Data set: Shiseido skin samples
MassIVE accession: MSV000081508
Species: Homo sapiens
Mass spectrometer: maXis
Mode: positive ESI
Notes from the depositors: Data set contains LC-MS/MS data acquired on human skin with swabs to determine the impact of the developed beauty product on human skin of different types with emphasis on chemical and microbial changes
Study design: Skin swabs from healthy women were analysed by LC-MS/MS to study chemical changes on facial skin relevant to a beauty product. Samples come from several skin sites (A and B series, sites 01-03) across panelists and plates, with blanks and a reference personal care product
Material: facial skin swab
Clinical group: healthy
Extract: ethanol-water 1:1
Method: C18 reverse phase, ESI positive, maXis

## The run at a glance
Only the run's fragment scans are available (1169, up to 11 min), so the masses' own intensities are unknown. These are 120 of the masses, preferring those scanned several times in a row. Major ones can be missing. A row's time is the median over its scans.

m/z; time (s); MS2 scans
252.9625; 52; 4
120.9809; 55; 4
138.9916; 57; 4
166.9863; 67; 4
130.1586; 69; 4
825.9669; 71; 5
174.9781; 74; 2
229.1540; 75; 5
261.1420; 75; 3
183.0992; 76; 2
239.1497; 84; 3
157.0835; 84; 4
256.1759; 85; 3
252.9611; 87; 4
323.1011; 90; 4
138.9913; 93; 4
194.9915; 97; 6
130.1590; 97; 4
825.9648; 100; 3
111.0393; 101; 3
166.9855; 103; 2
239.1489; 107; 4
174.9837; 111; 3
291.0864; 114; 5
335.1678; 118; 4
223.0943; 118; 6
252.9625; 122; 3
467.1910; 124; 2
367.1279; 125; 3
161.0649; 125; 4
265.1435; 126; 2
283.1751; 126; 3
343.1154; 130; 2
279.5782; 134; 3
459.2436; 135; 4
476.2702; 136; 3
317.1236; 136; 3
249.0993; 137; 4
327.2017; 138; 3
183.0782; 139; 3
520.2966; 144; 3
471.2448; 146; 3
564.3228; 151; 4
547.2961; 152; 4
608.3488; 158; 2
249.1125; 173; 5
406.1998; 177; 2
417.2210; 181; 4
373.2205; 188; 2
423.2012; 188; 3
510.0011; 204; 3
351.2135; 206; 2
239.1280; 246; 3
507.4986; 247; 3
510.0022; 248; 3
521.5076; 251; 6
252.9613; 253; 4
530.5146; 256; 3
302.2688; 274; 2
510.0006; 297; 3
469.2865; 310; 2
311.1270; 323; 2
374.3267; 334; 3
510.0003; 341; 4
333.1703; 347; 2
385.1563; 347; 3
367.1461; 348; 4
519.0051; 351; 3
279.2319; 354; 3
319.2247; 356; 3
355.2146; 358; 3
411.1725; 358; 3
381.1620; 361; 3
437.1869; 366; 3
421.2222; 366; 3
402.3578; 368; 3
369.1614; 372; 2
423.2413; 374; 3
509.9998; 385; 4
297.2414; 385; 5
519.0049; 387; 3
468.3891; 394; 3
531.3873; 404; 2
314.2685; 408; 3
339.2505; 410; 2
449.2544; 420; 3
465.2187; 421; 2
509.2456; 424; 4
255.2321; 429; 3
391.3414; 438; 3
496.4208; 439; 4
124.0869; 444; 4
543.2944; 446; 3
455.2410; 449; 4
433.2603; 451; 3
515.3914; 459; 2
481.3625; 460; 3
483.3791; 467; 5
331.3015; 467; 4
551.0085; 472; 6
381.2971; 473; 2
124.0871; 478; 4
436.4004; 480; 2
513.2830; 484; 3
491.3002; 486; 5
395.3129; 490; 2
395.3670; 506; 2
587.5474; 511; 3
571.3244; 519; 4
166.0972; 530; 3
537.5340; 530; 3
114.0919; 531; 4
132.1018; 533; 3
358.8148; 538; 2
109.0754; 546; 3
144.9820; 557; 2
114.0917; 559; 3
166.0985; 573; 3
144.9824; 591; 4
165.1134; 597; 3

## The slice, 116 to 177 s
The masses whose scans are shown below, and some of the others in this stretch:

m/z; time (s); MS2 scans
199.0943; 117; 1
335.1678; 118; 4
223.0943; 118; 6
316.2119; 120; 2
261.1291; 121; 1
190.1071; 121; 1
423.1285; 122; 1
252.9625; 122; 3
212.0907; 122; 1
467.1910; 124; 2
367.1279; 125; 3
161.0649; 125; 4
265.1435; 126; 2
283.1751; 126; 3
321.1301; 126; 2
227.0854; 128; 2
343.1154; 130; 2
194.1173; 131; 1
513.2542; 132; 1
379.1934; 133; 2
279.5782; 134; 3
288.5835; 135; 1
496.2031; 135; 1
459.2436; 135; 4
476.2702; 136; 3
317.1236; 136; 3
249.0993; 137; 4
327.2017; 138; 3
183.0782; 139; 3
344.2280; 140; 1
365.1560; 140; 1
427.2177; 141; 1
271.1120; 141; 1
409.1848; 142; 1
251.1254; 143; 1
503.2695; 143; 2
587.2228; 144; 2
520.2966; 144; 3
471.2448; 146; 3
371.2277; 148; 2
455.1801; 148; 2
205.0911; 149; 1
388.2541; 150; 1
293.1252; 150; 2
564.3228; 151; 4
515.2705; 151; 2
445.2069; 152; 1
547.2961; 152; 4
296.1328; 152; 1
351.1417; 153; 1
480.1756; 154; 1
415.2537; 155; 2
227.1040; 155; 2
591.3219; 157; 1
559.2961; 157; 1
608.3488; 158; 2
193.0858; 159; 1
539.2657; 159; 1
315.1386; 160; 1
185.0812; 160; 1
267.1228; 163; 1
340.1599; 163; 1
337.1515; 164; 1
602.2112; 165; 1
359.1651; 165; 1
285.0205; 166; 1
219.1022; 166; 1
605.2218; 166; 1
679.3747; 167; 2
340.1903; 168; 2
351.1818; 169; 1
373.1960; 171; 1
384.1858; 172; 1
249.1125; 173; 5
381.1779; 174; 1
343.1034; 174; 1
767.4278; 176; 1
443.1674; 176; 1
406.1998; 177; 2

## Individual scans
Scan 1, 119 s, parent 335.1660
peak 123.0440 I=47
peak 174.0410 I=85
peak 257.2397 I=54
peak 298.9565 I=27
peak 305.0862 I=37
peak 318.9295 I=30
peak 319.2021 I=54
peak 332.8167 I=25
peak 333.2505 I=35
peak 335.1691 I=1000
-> The ion is C13H28NaO8+. Another ion of the same compound would help confirm this.

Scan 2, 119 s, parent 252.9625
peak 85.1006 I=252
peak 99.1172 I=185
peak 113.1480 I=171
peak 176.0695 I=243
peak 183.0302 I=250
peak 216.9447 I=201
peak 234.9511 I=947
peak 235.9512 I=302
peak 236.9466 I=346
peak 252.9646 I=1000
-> Likely inorganic or metal-containing ion. This scan alone may not settle the call. Confidence 0.78.

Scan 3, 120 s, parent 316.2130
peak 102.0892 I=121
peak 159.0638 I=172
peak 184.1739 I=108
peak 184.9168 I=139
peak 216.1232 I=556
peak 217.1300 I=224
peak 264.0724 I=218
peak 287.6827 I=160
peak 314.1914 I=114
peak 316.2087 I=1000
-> [M+H]+ of C16H29NO5; best candidate, uncertain: COC(=O)CCC(=O)OCCN1C(C)(C)CC(O)CC1(C)C.

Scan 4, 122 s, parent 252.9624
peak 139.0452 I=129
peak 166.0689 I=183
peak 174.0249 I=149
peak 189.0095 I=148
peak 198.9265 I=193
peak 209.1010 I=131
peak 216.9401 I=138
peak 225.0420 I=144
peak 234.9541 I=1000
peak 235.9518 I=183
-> Likely inorganic or metal-containing ion. This scan alone may not settle the call. Confidence 0.78.

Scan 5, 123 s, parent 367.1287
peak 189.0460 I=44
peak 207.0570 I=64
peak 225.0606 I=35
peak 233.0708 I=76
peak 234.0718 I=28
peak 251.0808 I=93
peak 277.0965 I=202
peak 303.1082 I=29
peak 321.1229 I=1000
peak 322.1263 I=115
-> Neutral losses: CH2O2 to 321.1229. Ranked ion formulas (unconfirmed): C18H18F3N2O3+, score 0.12.

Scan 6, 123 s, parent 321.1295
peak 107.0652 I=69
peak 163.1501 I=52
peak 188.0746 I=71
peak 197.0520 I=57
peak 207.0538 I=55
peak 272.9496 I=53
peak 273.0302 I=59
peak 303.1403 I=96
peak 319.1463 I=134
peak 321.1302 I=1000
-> Low-mass fragments fit 163.1501 C12H19+.

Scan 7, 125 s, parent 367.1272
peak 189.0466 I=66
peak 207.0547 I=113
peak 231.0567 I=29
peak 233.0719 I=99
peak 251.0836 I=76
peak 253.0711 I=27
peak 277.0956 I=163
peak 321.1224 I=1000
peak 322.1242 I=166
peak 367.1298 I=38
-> Neutral losses: CH2O2 to 321.1224. Ranked ion formulas (unconfirmed): C18H18F3N2O3+, score 0.20.

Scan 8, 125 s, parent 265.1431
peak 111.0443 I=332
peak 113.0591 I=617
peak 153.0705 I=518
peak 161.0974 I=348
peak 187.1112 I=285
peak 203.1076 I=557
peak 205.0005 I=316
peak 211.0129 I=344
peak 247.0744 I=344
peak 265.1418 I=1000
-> Tentative composition C15H21O4+.

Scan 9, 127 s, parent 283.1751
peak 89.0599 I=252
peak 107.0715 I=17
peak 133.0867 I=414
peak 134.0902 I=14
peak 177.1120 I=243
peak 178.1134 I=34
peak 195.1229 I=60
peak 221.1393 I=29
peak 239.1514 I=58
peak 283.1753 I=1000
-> Neutral formula C12H26O7 ([M+H]+); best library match Hexaethylene glycol, SMILES OCCOCCOCCOCCOCCOCCO. (Organooxygen compounds).
Peak assignments:
- 283.1753 C12H27O7+ (precursor)
- 239.1514 C10H23O6+ (C2H4O lost)
- 195.1229 C8H19O5+ (*OCCOCCOCCOCCO)
- 177.1120 C8H17O4+ (*CCOCCOCCOCCO)
- 133.0867 C6H13O3+ (*CCOCCOCCO)
- 89.0599 C4H9O2+ (*CCOCCO)

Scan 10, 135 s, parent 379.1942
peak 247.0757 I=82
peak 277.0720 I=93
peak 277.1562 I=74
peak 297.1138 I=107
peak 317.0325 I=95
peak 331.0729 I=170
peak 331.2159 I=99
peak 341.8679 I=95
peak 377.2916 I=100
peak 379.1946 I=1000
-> Tentative composition C15H32NaO9+. Another ion of the same compound would help confirm this.

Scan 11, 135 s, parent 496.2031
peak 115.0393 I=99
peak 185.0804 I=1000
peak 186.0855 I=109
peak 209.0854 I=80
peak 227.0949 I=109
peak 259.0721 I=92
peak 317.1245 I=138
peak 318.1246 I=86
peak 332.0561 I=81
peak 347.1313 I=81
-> C20H34NO13+; most likely C20H30O13 as [M+NH4]+. No structure assigned. Confidence 0.95.
Peak assignments:
- 347.1313 C15H23O9+
- 317.1245 C14H21O8+
- 185.0804 C9H13O4+
- 115.0393 C5H7O3+

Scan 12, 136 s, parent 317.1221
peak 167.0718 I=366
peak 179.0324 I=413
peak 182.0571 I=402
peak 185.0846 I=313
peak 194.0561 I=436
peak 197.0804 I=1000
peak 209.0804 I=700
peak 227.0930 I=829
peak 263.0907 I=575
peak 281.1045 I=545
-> C14H21O8+; most likely C14H20O8 as [M+H]+. No structure assigned. Confidence 0.95.
Peak assignments:
- 281.1045 C14H17O6+ (2 H2O lost)
- 263.0907 C14H15O5+ (3 H2O lost)
- 227.0930 C11H15O5+ (C3H6O3 lost)
- 209.0804 C11H13O4+
- 197.0804 C10H13O4+
- 167.0718 C9H11O3+

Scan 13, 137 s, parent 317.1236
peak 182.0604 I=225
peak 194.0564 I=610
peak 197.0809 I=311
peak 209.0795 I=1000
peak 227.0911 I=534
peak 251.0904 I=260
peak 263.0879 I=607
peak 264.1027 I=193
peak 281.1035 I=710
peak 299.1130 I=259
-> Tentative composition C14H21O8+. Confidence 0.59.
Peak assignments:
- 299.1130 C14H19O7+ (H2O lost)
- 281.1035 C14H17O6+ (2 H2O lost)
- 251.0904 C13H15O5+
- 227.0911 C11H15O5+ (C3H6O3 lost)
- 209.0795 C11H13O4+
- 197.0809 C10H13O4+

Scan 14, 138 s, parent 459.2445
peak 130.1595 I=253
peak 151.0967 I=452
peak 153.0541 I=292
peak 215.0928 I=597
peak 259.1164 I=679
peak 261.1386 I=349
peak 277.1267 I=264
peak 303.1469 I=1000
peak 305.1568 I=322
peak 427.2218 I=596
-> Neutral losses: CH4O to 427.2218. Low-mass fragments fit 130.1595 C8H20N+.

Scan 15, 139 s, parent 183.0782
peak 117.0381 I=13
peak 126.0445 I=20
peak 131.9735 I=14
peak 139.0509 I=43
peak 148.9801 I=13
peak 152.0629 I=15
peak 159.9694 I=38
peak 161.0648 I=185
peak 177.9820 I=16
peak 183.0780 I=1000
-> Likely inorganic or metal-containing ion. This scan alone may not settle the call. Confidence 0.76.

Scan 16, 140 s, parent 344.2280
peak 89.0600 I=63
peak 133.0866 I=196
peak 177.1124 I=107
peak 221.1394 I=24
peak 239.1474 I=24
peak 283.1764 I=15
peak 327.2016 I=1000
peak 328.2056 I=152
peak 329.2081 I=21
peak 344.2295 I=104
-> C14H30O8, seen as [M+NH4]+; assigned to heptaethylene glycol, OCCOCCOCCOCCOCCOCCOCCO. Confidence 0.97. Class: Organooxygen compounds.
Structure candidates for C14H30O8 [M+NH4]+, most likely first:
- heptaethylene glycol, OCCOCCOCCOCCOCCOCCOCCO 0.97
- not listed 0.03
Peak assignments:
- 344.2295 C14H34NO8+ (precursor)
- 327.2016 C14H31O8+ (NH3 lost)
- 177.1124 C8H17O4+ (*CCOCCOCCOCCO)
- 133.0866 C6H13O3+ (*CCOCCOCCO)
- 89.0600 C4H9O2+ (*CCOCCO)

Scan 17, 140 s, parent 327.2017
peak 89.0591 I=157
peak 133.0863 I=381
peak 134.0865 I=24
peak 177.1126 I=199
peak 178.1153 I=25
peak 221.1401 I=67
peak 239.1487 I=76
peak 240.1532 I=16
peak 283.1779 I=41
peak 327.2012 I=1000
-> Elutes with scan 16, and the two masses fit one molecule, C14H30O8, as [M+NH4]+ there and [M+H]+ here. The ion is then C14H31O8+.
Peak assignments:
- 327.2012 C14H31O8+ (precursor)
- 283.1779 C12H27O7+ (C2H4O lost)
- 239.1487 C10H23O6+ (C4H8O2 lost)
- 221.1401 C10H21O5+
- 177.1126 C8H17O4+
- 133.0863 C6H13O3+
- 89.0591 C4H9O2+

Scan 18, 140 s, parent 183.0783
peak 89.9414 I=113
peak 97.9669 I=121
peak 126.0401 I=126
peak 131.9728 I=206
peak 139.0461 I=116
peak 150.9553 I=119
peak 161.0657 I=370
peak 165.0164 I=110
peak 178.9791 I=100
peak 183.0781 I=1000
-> Likely inorganic or metal-containing ion. This scan alone may not settle the call. Confidence 0.78.

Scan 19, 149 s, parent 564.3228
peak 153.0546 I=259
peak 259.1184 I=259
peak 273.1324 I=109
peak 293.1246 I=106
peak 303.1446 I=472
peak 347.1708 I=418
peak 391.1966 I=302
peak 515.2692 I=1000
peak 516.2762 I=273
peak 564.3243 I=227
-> Ranked ion formulas (unconfirmed): C29H46N3O8+, score 0.09.

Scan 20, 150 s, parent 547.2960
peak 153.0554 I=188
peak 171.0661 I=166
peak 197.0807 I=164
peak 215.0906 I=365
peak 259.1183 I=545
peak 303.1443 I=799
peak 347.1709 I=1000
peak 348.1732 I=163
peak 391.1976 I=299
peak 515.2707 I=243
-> Neutral losses: CH4O to 515.2707.

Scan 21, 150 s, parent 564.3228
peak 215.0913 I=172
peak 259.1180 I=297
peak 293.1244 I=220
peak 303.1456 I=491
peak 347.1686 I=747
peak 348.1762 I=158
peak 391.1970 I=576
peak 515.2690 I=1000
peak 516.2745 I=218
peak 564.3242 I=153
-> Ranked ion formulas (unconfirmed): C29H46N3O8+, score 0.09.

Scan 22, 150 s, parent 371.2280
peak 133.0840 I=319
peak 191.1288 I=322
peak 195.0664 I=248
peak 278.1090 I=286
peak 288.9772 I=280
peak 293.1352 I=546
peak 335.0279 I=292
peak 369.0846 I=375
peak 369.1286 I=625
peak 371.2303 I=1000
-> The ion is C16H35O9+. This scan alone may not settle the call. Much of the strong signal is not assigned to this ion.

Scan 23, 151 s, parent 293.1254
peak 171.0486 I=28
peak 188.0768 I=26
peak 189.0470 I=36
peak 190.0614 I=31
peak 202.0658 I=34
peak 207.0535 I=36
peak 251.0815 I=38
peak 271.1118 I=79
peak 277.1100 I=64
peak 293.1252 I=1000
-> No annotation.

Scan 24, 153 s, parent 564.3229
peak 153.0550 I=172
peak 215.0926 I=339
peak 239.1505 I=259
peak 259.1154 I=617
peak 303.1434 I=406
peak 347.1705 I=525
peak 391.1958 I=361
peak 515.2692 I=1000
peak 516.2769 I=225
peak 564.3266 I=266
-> Ranked ion formulas (unconfirmed): C27H50NO9S+, score 0.18.

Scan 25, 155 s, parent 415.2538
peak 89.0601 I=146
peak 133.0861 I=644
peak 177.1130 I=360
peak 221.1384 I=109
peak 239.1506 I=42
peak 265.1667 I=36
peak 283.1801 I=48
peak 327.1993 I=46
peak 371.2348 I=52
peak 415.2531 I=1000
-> Level 2: Nonaethylene glycol | C18H38O10 | [M+H]+ | OCCOCCOCCOCCOCCOCCOCCOCCOCCO. Compound class: Organooxygen compounds.
Peak assignments:
- 415.2531 C18H39O10+ (precursor)
- 327.1993 C14H31O8+ (*OCCOCCOCCOCCOCCOCCOCCO)
- 265.1667 C12H25O6+ (*CCOCCOCCOCCOCCOCCO)
- 239.1506 C10H23O6+ (*OCCOCCOCCOCCOCCO)
- 221.1384 C10H21O5+ (*CCOCCOCCOCCOCCO)
- 177.1130 C8H17O4+ (*CCOCCOCCOCCO)
- 133.0861 C6H13O3+ (*CCOCCOCCO)
- 89.0601 C4H9O2+ (*CCOCCO)

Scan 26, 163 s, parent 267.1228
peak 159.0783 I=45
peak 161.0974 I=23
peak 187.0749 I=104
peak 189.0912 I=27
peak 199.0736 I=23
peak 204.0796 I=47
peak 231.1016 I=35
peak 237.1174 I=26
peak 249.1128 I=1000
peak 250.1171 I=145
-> Level 3: related to the [M+H]+ ion of Citrinin, CC1=c2c(C)c(O)c(C(=O)O)c(O)c2=COC1C, with +CH4 (+16.0313 Da). Formula C14H18O5, [M+H]+. The link is tentative.
Peak assignments:
- 249.1128 C14H17O4+ (H2O lost)
- 231.1016 C14H15O3+ (2 H2O lost)
- 189.0912 C12H13O2+ (C2H6O3 lost)
- 187.0749 C12H11O2+

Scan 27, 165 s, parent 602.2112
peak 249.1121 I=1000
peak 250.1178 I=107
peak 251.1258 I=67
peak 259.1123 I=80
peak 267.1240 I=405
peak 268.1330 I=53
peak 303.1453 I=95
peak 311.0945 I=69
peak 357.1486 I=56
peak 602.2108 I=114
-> Ranked ion formulas (unconfirmed): C26H36NO15+, score 0.25.

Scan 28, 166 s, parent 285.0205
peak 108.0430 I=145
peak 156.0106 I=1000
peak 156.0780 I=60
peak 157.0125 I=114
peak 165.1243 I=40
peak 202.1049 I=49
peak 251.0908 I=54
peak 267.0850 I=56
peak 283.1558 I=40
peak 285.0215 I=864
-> Likely Sulfachloropyridazine, Nc1ccc(S(=O)(=O)Nc2ccc(Cl)nn2)cc1 (C10H9ClN4O2S, [M+H]+). Confidence 0.77. Class: Benzene and substituted derivatives. This scan alone may not settle the call.
Structure candidates for C10H9ClN4O2S [M+H]+, most likely first:
- Sulfachloropyridazine, Nc1ccc(S(=O)(=O)Nc2ccc(Cl)nn2)cc1 0.77
- Sulfaclozine, Nc1ccc(S(=O)(=O)Nc2cncc(Cl)n2)cc1 0.10
- not listed 0.13
Peak assignments:
- 285.0215 C10H10ClN4O2S+ (precursor)
- 156.0106 C6H6NO2S+ (*S(=O)(=O)c1ccc(N)cc1)

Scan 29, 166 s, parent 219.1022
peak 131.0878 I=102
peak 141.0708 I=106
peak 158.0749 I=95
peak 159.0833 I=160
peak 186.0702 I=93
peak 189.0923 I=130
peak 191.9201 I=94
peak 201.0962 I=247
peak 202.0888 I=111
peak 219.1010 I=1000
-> The ion is C13H15O3+.

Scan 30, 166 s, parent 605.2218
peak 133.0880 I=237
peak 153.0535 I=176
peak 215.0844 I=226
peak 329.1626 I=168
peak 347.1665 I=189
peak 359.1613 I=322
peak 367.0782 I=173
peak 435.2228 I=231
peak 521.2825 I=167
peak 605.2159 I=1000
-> Tentative composition C28H38NaO13+. This scan alone may not settle the call. Confidence 0.68.
Structure candidates for C28H38O13 [M+Na]+, most likely first:
- Lyoniresinol 9'-glucoside, COc1cc(C2c3c(cc(OC)c(O)c3OC)CC(CO)C2COC2OC(CO)C(O)C(O)C2O)cc(OC)c1O 0.16
- 5,5'-Dimethoxylariciresinol 4-O-glucoside, COc1cc(CC2COC(c3cc(OC)c(OC4OC(CO)C(O)C(O)C4O)c(OC)c3)C2CO)cc(OC)c1O 0.04
- Lyoniresinol 9-glucoside, COc1cc(C2c3c(cc(OC)c(O)c3OC)CC(COC3OC(CO)C(O)C(O)C3O)C2CO)cc(OC)c1O 0.03
- not listed 0.77
Peak assignments:
- 605.2159 C28H38NaO13+ (precursor)
- 367.0782 C18H16NaO7+
- 359.1613 C22H24NaO3+
- 329.1626 C16H25O7+

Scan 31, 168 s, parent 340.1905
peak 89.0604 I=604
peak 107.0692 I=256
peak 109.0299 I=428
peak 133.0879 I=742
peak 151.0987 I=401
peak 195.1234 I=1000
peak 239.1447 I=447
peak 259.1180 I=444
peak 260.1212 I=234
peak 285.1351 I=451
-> Low-mass fragments fit 107.0692 C4H11O3+, 89.0604 C4H9O2+. Possible markers: 89.0604 (polyethylene glycol unit).

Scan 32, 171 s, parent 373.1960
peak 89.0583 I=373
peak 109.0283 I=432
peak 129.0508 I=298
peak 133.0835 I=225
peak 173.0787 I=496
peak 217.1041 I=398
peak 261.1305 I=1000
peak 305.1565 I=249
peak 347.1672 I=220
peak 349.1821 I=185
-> Low-mass fragments fit 89.0583 C4H9O2+. Possible markers: 89.0583 (polyethylene glycol unit).

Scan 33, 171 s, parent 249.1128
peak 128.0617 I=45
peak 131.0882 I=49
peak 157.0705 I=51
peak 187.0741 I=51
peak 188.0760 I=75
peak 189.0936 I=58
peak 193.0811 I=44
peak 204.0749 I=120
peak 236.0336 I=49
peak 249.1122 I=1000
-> Tentative composition C14H17O4+. This scan alone may not settle the call.

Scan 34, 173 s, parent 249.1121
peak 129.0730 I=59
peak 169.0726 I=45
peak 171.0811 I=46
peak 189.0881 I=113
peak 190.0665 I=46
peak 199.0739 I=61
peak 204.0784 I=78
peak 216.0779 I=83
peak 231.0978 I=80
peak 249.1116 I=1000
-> Tentative composition C14H17O4+. This scan alone may not settle the call.

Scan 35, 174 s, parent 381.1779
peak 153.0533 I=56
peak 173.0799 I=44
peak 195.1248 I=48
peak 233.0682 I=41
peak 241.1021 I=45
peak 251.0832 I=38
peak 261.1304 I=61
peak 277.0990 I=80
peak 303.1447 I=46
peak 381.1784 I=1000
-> Not annotated.

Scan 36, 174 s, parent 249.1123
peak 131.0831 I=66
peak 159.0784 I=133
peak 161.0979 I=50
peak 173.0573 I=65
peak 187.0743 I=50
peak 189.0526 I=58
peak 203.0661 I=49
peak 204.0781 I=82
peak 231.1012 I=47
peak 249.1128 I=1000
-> Tentative composition C14H17O4+.

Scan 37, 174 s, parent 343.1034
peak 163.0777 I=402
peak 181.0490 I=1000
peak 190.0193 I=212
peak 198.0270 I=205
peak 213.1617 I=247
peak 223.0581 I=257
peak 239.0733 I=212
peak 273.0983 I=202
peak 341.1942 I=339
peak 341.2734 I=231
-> The ion is C15H19O9+. This scan alone may not settle the call. Much of the strong signal is not assigned to this ion.

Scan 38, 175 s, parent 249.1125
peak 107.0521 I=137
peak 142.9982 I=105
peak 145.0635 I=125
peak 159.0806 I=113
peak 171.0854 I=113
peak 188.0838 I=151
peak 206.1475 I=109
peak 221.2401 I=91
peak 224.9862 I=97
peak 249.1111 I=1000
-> Tentative composition C14H17O4+.

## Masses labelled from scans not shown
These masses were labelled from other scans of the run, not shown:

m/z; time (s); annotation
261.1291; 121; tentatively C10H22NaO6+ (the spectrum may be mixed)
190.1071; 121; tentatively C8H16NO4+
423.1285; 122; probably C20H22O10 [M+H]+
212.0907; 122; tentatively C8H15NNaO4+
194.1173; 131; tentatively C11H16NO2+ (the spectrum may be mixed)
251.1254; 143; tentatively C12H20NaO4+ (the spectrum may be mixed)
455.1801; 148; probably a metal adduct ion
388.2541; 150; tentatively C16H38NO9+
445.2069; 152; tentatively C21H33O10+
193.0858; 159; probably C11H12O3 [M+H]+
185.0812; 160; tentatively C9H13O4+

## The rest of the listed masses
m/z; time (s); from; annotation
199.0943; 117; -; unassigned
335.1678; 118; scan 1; probably C13H28NaO8+
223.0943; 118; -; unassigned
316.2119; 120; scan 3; tentatively COC(=O)CCC(=O)OCCN1C(C)(C)CC(O)CC1(C)C, C16H29NO5 [M+H]+, usually a lab contaminant
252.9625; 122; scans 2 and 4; probably an inorganic or metal-containing ion
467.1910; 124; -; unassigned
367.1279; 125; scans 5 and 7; unassigned
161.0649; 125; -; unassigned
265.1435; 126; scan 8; tentatively C15H21O4+
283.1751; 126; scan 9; putatively Hexaethylene glycol, C12H26O7 [M+H]+, usually a lab contaminant
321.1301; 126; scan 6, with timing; probably [M+K]+ of the molecule that gives 283.1751 (putatively Hexaethylene glycol), usually a lab contaminant
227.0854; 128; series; likely an ethoxylated polymer, one of a series 44.026 Da apart in neutral mass
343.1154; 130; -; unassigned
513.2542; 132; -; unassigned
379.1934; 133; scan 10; tentatively C15H32NaO9+
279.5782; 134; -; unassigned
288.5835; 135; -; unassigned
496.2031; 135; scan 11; probably C20H30O13 [M+NH4]+
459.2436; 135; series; likely an ethoxylated polymer, one of a series 44.026 Da apart in neutral mass
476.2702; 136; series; likely an ethoxylated polymer, one of a series 44.026 Da apart in neutral mass
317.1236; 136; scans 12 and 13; probably C14H20O8 [M+H]+
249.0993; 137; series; likely an ethoxylated polymer, one of a series 44.026 Da apart in neutral mass
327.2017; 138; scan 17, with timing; probably [M+H]+ of the molecule that gives 344.2280 (heptaethylene glycol), usually a lab contaminant
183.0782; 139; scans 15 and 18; probably an inorganic or metal-containing ion
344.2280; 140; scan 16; heptaethylene glycol, C14H30O8 [M+NH4]+, usually a lab contaminant
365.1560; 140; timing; probably [M+K]+ of the molecule that gives 344.2280 (heptaethylene glycol), usually a lab contaminant
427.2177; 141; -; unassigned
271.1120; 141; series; likely an ethoxylated polymer, one of a series 44.026 Da apart in neutral mass
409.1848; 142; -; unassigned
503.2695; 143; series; likely an ethoxylated polymer, one of a series 44.026 Da apart in neutral mass
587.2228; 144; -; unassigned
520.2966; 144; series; likely an ethoxylated polymer, one of a series 44.026 Da apart in neutral mass
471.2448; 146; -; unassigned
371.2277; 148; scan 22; probably C16H35O9+ (the spectrum may be mixed), in a PEG-type series, so probably a contaminant
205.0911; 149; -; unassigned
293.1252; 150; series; likely an ethoxylated polymer, one of a series 44.026 Da apart in neutral mass
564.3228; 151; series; likely an ethoxylated polymer, one of a series 44.026 Da apart in neutral mass
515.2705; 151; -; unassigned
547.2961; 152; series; likely an ethoxylated polymer, one of a series 44.026 Da apart in neutral mass
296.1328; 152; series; likely an ethoxylated polymer, one of a series 44.026 Da apart in neutral mass
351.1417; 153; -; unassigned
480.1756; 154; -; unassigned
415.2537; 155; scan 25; putatively Nonaethylene glycol, C18H38O10 [M+H]+, usually a lab contaminant
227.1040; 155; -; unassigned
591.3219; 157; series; likely an ethoxylated polymer, one of a series 44.026 Da apart in neutral mass
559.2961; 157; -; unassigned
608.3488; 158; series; likely an ethoxylated polymer, one of a series 44.026 Da apart in neutral mass
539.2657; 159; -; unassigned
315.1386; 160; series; likely an ethoxylated polymer, one of a series 44.026 Da apart in neutral mass
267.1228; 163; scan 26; probably C14H18O5 [M+H]+
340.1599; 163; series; likely an ethoxylated polymer, one of a series 44.026 Da apart in neutral mass
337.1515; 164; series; likely an ethoxylated polymer, one of a series 44.026 Da apart in neutral mass
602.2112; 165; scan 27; unassigned
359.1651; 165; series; likely an ethoxylated polymer, one of a series 44.026 Da apart in neutral mass
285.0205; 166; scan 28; likely Sulfachloropyridazine, C10H9ClN4O2S [M+H]+, often an added standard
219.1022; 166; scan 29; probably C13H15O3+
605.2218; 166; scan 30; tentatively C28H38NaO13+
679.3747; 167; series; likely an ethoxylated polymer, one of a series 44.026 Da apart in neutral mass
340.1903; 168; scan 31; unassigned
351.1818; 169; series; likely an ethoxylated polymer, one of a series 44.026 Da apart in neutral mass
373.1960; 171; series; likely an ethoxylated polymer, one of a series 44.026 Da apart in neutral mass
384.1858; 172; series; likely an ethoxylated polymer, one of a series 44.026 Da apart in neutral mass
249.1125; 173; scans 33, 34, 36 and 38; tentatively C14H17O4+
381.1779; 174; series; likely an ethoxylated polymer, one of a series 44.026 Da apart in neutral mass
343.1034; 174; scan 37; probably C15H19O9+ (the spectrum may be mixed)
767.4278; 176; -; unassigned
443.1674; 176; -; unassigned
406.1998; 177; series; likely an ethoxylated polymer, one of a series 44.026 Da apart in neutral mass

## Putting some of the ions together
- At 126 s, 2 masses probably come from one molecule, putatively Hexaethylene glycol (C12H26O7), usually a lab contaminant: 283.1751 [M+H]+ and 321.1301 [M+K]+.
- At 140 s, 3 masses probably come from one molecule, heptaethylene glycol (C14H30O8), usually a lab contaminant: 344.2280 [M+NH4]+, 327.2017 [M+H]+ and 365.1560 [M+K]+.